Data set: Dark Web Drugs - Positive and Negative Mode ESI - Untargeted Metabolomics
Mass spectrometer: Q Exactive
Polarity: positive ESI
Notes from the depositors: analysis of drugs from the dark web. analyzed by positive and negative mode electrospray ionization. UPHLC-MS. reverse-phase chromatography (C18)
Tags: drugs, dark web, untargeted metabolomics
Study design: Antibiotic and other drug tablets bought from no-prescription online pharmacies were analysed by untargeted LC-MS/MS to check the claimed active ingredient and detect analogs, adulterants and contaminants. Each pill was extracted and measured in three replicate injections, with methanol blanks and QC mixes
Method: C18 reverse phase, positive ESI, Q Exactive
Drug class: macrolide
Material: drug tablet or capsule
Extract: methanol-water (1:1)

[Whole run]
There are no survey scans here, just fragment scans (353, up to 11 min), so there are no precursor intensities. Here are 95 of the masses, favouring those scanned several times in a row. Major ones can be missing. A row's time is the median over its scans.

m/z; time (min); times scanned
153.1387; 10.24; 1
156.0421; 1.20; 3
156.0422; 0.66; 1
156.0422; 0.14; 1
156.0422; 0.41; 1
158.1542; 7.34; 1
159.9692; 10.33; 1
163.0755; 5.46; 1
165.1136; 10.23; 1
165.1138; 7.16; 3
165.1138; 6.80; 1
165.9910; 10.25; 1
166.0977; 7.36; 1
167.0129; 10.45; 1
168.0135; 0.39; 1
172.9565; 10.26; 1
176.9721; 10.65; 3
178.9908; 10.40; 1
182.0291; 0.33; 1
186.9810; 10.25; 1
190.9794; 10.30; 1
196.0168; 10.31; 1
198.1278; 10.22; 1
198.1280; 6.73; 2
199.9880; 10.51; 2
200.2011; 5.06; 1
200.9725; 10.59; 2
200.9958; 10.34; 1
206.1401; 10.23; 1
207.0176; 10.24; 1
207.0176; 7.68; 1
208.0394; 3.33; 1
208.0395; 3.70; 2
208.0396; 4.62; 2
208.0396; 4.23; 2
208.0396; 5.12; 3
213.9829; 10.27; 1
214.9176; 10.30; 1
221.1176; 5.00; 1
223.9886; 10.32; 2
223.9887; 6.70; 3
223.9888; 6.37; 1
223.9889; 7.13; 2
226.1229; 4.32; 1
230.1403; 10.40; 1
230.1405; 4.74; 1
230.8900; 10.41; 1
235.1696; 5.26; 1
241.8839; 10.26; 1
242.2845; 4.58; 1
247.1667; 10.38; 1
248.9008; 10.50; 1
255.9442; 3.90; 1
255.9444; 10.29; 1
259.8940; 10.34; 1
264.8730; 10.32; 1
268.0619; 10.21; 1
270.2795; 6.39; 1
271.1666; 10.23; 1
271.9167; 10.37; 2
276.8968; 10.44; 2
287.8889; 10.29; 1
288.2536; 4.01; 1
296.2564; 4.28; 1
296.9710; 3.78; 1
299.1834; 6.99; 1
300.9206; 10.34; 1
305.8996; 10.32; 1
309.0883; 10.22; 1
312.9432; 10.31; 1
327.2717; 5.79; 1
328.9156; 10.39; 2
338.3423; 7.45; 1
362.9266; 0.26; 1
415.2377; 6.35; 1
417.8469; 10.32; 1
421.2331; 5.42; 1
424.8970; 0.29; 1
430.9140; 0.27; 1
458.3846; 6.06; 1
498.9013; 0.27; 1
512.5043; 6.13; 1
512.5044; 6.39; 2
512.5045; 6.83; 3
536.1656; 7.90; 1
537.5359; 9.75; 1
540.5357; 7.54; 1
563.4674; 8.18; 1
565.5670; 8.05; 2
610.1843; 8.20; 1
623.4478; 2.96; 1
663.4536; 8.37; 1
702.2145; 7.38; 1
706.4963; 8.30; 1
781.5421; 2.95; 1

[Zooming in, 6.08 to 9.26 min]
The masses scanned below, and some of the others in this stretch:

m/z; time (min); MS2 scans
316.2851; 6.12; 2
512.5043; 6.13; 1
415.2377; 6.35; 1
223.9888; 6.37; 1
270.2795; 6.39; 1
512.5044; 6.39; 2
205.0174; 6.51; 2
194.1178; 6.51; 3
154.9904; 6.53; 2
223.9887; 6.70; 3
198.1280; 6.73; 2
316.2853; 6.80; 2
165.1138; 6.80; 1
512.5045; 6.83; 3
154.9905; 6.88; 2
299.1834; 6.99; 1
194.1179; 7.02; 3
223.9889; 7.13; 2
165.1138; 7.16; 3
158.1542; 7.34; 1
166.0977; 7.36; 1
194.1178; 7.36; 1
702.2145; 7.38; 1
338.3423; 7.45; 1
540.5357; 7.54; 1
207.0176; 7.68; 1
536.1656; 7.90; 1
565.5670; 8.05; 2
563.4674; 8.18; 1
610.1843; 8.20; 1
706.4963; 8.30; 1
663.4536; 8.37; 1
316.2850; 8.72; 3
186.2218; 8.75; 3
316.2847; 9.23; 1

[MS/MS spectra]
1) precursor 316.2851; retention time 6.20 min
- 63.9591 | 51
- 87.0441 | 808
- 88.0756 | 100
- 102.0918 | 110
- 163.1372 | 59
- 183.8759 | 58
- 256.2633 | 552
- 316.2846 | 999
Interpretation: Likely formula C18H37NO3 ([M+H]+, ion C18H38NO3+). Confidence 0.80.
Possible structures for C18H37NO3 [M+H]+ (probability):
  2-[dodecyl(2-hydroxyethyl)amino]ethyl acetate, CCCCCCCCCCCCN(CCO)CCOC(C)=O, p=0.51
  none of these, p=0.49
Assigned peaks:
  316.2846 = C18H38NO3+ precursor
  256.2633 = C16H34NO+ loss of C2H4O2
  102.0918 = C5H12NO+
  88.0756 = C4H10NO+
  87.0441 = C4H7O2+

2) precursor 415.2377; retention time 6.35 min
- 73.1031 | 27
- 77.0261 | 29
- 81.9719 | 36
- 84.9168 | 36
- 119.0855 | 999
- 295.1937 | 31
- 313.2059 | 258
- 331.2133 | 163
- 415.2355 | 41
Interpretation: Candidate ion formulas, none certain: C19H35N4O4S+, score 0.13. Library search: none.

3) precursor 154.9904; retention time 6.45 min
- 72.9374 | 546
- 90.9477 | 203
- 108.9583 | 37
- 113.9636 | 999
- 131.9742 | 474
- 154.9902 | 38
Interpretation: Likely inorganic or metal-containing ion. Confidence 0.80.

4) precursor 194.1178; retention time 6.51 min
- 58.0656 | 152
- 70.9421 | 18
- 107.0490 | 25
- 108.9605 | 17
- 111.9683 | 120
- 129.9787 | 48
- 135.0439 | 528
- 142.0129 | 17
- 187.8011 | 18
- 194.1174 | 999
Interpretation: [M]+ of C11H16NO2; best candidate, uncertain: (4-carboxyphenyl)methyl-trimethylazanium, C[N+](C)(C)Cc1ccc(C(=O)O)cc1. Confidence 0.58.
Possible structures for C11H16NO2 [M]+ (probability):
  (4-carboxyphenyl)methyl-trimethylazanium, C[N+](C)(C)Cc1ccc(C(=O)O)cc1, p=0.58
  (3-carboxyphenyl)methyl-trimethylazanium, C[N+](C)(C)Cc1cccc(C(=O)O)c1, p=0.06
  none of these, p=0.36
Assigned peaks:
  194.1174 = C11H16NO2+ precursor
  135.0439 = C8H7O2+ loss of C3H9N
  107.0490 = C7H7O+ loss of C4H9NO
  58.0656 = C3H8N+

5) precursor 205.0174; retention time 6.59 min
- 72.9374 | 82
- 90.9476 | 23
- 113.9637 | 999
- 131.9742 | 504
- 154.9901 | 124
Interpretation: Likely inorganic or metal-containing ion. Confidence 0.80.

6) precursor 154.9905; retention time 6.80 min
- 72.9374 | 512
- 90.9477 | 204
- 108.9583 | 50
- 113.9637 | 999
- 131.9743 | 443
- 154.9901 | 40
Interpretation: Likely inorganic or metal-containing ion. Confidence 0.80.

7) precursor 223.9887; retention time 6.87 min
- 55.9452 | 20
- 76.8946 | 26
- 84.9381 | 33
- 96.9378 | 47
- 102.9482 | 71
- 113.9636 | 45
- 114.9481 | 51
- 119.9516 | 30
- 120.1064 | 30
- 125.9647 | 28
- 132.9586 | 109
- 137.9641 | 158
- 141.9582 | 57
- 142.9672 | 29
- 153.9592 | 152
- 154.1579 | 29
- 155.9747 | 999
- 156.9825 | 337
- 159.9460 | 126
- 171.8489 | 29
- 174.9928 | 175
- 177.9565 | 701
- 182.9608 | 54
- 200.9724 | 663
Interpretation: Likely inorganic or metal-containing ion. Confidence 0.80.

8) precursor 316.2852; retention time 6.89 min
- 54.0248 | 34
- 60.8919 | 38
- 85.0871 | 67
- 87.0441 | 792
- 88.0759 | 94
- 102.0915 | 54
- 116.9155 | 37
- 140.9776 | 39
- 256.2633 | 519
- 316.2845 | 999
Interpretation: Likely formula C18H37NO3 ([M+H]+, ion C18H38NO3+). Confidence 0.80.
Possible structures for C18H37NO3 [M+H]+ (probability):
  2-[dodecyl(2-hydroxyethyl)amino]ethyl acetate, CCCCCCCCCCCCN(CCO)CCOC(C)=O, p=0.51
  none of these, p=0.49
Assigned peaks:
  316.2845 = C18H38NO3+ precursor
  256.2633 = C16H34NO+ loss of C2H4O2
  102.0915 = C5H12NO+
  88.0759 = C4H10NO+
  87.0441 = C4H7O2+

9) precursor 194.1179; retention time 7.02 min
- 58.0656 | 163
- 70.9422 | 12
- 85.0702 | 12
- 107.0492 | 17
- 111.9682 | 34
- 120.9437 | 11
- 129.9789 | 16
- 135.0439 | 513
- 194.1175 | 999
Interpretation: [M]+ of C11H16NO2; best candidate, uncertain: (4-carboxyphenyl)methyl-trimethylazanium, C[N+](C)(C)Cc1ccc(C(=O)O)cc1. Confidence 0.58.
Possible structures for C11H16NO2 [M]+ (probability):
  (4-carboxyphenyl)methyl-trimethylazanium, C[N+](C)(C)Cc1ccc(C(=O)O)cc1, p=0.58
  (3-carboxyphenyl)methyl-trimethylazanium, C[N+](C)(C)Cc1cccc(C(=O)O)c1, p=0.06
  none of these, p=0.36
Assigned peaks:
  194.1175 = C11H16NO2+ precursor
  135.0439 = C8H7O2+ loss of C3H9N
  58.0656 = C3H8N+

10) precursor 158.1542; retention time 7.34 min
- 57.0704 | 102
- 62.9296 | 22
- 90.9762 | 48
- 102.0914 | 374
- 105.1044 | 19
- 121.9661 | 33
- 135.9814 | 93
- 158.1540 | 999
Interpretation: Likely formula C9H19NO ([M+H]+, ion C9H20NO+). A better scan would help confirm this. Confidence 0.85.
Possible structures for C9H19NO [M+H]+ (probability):
  N,N-dibutylformamide, CCCCN(C=O)CCCC, p=0.35
  N-tert-butyl-2,2-dimethylpropanamide, CC(C)(C)NC(=O)C(C)(C)C, p=0.07
  N-butyl-N-(2-methylpropyl)formamide, CCCCN(C=O)CC(C)C, p=0.03
  none of these, p=0.55
Assigned peaks:
  158.1540 = C9H20NO+ precursor
  102.0914 = C5H12NO+ loss of C4H8
  57.0704 = C4H9+

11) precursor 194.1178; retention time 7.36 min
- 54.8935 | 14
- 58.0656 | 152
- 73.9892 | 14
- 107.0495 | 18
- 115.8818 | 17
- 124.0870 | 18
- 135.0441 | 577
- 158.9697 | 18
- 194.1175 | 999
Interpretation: [M]+ of C11H16NO2; best candidate, uncertain: (4-carboxyphenyl)methyl-trimethylazanium, C[N+](C)(C)Cc1ccc(C(=O)O)cc1. Confidence 0.58.
Possible structures for C11H16NO2 [M]+ (probability):
  (4-carboxyphenyl)methyl-trimethylazanium, C[N+](C)(C)Cc1ccc(C(=O)O)cc1, p=0.58
  (3-carboxyphenyl)methyl-trimethylazanium, C[N+](C)(C)Cc1cccc(C(=O)O)c1, p=0.06
  none of these, p=0.36
Assigned peaks:
  194.1175 = C11H16NO2+ precursor
  135.0441 = C8H7O2+ loss of C3H9N
  58.0656 = C3H8N+

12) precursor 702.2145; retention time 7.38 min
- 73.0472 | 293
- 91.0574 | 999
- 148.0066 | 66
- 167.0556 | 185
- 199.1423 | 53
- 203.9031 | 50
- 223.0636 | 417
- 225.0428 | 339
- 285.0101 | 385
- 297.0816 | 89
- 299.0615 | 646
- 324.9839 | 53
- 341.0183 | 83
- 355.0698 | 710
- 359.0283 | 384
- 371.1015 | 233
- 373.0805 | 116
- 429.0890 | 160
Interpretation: Likely siloxane background ion. Confidence 0.95.

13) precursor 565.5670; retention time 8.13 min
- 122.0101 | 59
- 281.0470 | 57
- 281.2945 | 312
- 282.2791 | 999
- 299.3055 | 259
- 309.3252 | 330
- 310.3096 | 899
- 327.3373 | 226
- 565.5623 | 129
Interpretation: [M+H]+ of C36H72N2O2; probably N-[2-(hexadecanoylamino)ethyl]octadecanamide, CCCCCCCCCCCCCCCCCC(=O)NCCNC(=O)CCCCCCCCCCCCCCC or a near isomer. Confidence 0.73. Likely class: Fatty Acyls.
Assigned peaks:
  565.5623 = C36H73N2O2+ precursor
  327.3373 = C20H43N2O+
  310.3096 = C20H40NO+
  309.3252 = C20H41N2+
  299.3055 = C18H39N2O+
  282.2791 = C18H36NO+
  281.2945 = C18H37N2+

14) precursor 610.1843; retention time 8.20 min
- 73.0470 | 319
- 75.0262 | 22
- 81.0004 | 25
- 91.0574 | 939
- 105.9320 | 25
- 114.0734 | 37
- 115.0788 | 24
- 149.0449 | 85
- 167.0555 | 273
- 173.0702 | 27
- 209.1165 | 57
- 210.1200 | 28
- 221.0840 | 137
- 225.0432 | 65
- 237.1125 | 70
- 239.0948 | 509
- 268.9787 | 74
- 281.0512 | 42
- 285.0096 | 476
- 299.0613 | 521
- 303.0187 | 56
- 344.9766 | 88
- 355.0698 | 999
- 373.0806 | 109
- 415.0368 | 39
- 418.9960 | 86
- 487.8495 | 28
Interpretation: Likely siloxane background ion. Confidence 0.95.

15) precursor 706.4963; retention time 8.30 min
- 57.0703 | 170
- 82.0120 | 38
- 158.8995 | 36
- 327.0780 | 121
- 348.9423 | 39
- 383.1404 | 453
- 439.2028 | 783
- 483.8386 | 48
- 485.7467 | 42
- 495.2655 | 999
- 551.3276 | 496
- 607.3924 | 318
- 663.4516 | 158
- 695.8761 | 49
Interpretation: Candidate ion formulas, none certain: C44H69NO4P+, score 0.15. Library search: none.

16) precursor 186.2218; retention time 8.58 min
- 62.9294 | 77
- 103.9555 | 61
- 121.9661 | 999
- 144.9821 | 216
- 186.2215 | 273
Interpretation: Best ion formula, uncertain: C12H28N+. Some main peaks are unassigned, so the spectrum may be mixed.

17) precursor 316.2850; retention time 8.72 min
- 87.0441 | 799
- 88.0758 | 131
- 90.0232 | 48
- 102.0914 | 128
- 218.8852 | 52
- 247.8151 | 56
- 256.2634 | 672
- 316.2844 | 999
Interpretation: Tentatively 2-[dodecyl(2-hydroxyethyl)amino]ethyl acetate, CCCCCCCCCCCCN(CCO)CCOC(C)=O or a related isomer (C18H37NO3, [M+H]+). Confidence 0.51.
Possible structures for C18H37NO3 [M+H]+ (probability):
  2-[dodecyl(2-hydroxyethyl)amino]ethyl acetate, CCCCCCCCCCCCN(CCO)CCOC(C)=O, p=0.35
  none of these, p=0.65
Assigned peaks:
  316.2844 = C18H38NO3+ precursor
  256.2634 = C16H34NO+ loss of C2H4O2
  102.0914 = C5H12NO+
  88.0758 = C4H10NO+
  87.0441 = C4H7O2+

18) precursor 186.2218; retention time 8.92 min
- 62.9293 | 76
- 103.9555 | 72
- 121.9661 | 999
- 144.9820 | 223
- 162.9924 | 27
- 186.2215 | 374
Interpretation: Best ion formula, uncertain: C12H28N+. Some main peaks are unassigned, so the spectrum may be mixed.

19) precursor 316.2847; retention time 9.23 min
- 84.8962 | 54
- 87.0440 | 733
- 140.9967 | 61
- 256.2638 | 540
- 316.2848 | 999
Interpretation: Likely formula C18H37NO3 ([M+H]+, ion C18H38NO3+). Confidence 0.78.
Assigned peaks:
  316.2848 = C18H38NO3+ precursor
  256.2638 = C16H34NO+ loss of C2H4O2
  87.0440 = C4H7O2+

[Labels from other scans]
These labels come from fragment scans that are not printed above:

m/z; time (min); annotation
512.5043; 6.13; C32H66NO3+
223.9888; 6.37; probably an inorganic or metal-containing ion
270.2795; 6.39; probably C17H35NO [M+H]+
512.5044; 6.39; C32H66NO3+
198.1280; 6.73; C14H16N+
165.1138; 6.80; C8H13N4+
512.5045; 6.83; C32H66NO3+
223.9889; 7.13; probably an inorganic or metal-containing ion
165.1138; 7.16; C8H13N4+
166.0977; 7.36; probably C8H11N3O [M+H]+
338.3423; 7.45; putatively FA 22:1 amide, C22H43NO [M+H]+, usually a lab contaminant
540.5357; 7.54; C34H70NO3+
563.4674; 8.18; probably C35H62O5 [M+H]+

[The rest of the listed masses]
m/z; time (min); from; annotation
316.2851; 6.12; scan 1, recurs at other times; probably C18H37NO3 [M+H]+ (perhaps background, or a peak's tail)
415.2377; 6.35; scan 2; unknown
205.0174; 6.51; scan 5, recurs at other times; probably an inorganic or metal-containing ion (perhaps background, or a peak's tail)
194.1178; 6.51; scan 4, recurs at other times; tentatively (4-carboxyphenyl)methyl-trimethylazanium, C11H16NO2 [M]+, usually a lab contaminant (perhaps background, or a peak's tail)
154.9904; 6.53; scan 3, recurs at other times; probably an inorganic or metal-containing ion (perhaps background, or a peak's tail)
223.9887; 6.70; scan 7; probably an inorganic or metal-containing ion
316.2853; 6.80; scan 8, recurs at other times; probably C18H37NO3 [M+H]+ (perhaps background, or a peak's tail)
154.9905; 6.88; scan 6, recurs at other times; probably an inorganic or metal-containing ion (perhaps background, or a peak's tail)
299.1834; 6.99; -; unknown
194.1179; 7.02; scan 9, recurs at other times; tentatively (4-carboxyphenyl)methyl-trimethylazanium, C11H16NO2 [M]+, usually a lab contaminant (perhaps background, or a peak's tail)
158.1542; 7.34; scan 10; probably C9H19NO [M+H]+
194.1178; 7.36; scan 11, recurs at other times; tentatively (4-carboxyphenyl)methyl-trimethylazanium, C11H16NO2 [M]+, usually a lab contaminant (perhaps background, or a peak's tail)
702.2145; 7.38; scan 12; probably a siloxane background ion
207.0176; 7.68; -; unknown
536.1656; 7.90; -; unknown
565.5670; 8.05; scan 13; likely N-[2-(hexadecanoylamino)ethyl]octadecanamide or an isomer, C36H72N2O2 [M+H]+, usually a lab contaminant
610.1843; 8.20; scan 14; probably a siloxane background ion
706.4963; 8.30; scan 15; unknown
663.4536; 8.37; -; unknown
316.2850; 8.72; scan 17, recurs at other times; tentatively 2-[dodecyl(2-hydroxyethyl)amino]ethyl acetate or an isomer, C18H37NO3 [M+H]+, usually a lab contaminant (perhaps background, or a peak's tail)
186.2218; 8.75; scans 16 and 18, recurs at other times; tentatively C12H28N+ (the spectrum may be mixed) (perhaps background, or a peak's tail)
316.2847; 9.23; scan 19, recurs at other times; probably C18H37NO3 [M+H]+ (perhaps background, or a peak's tail)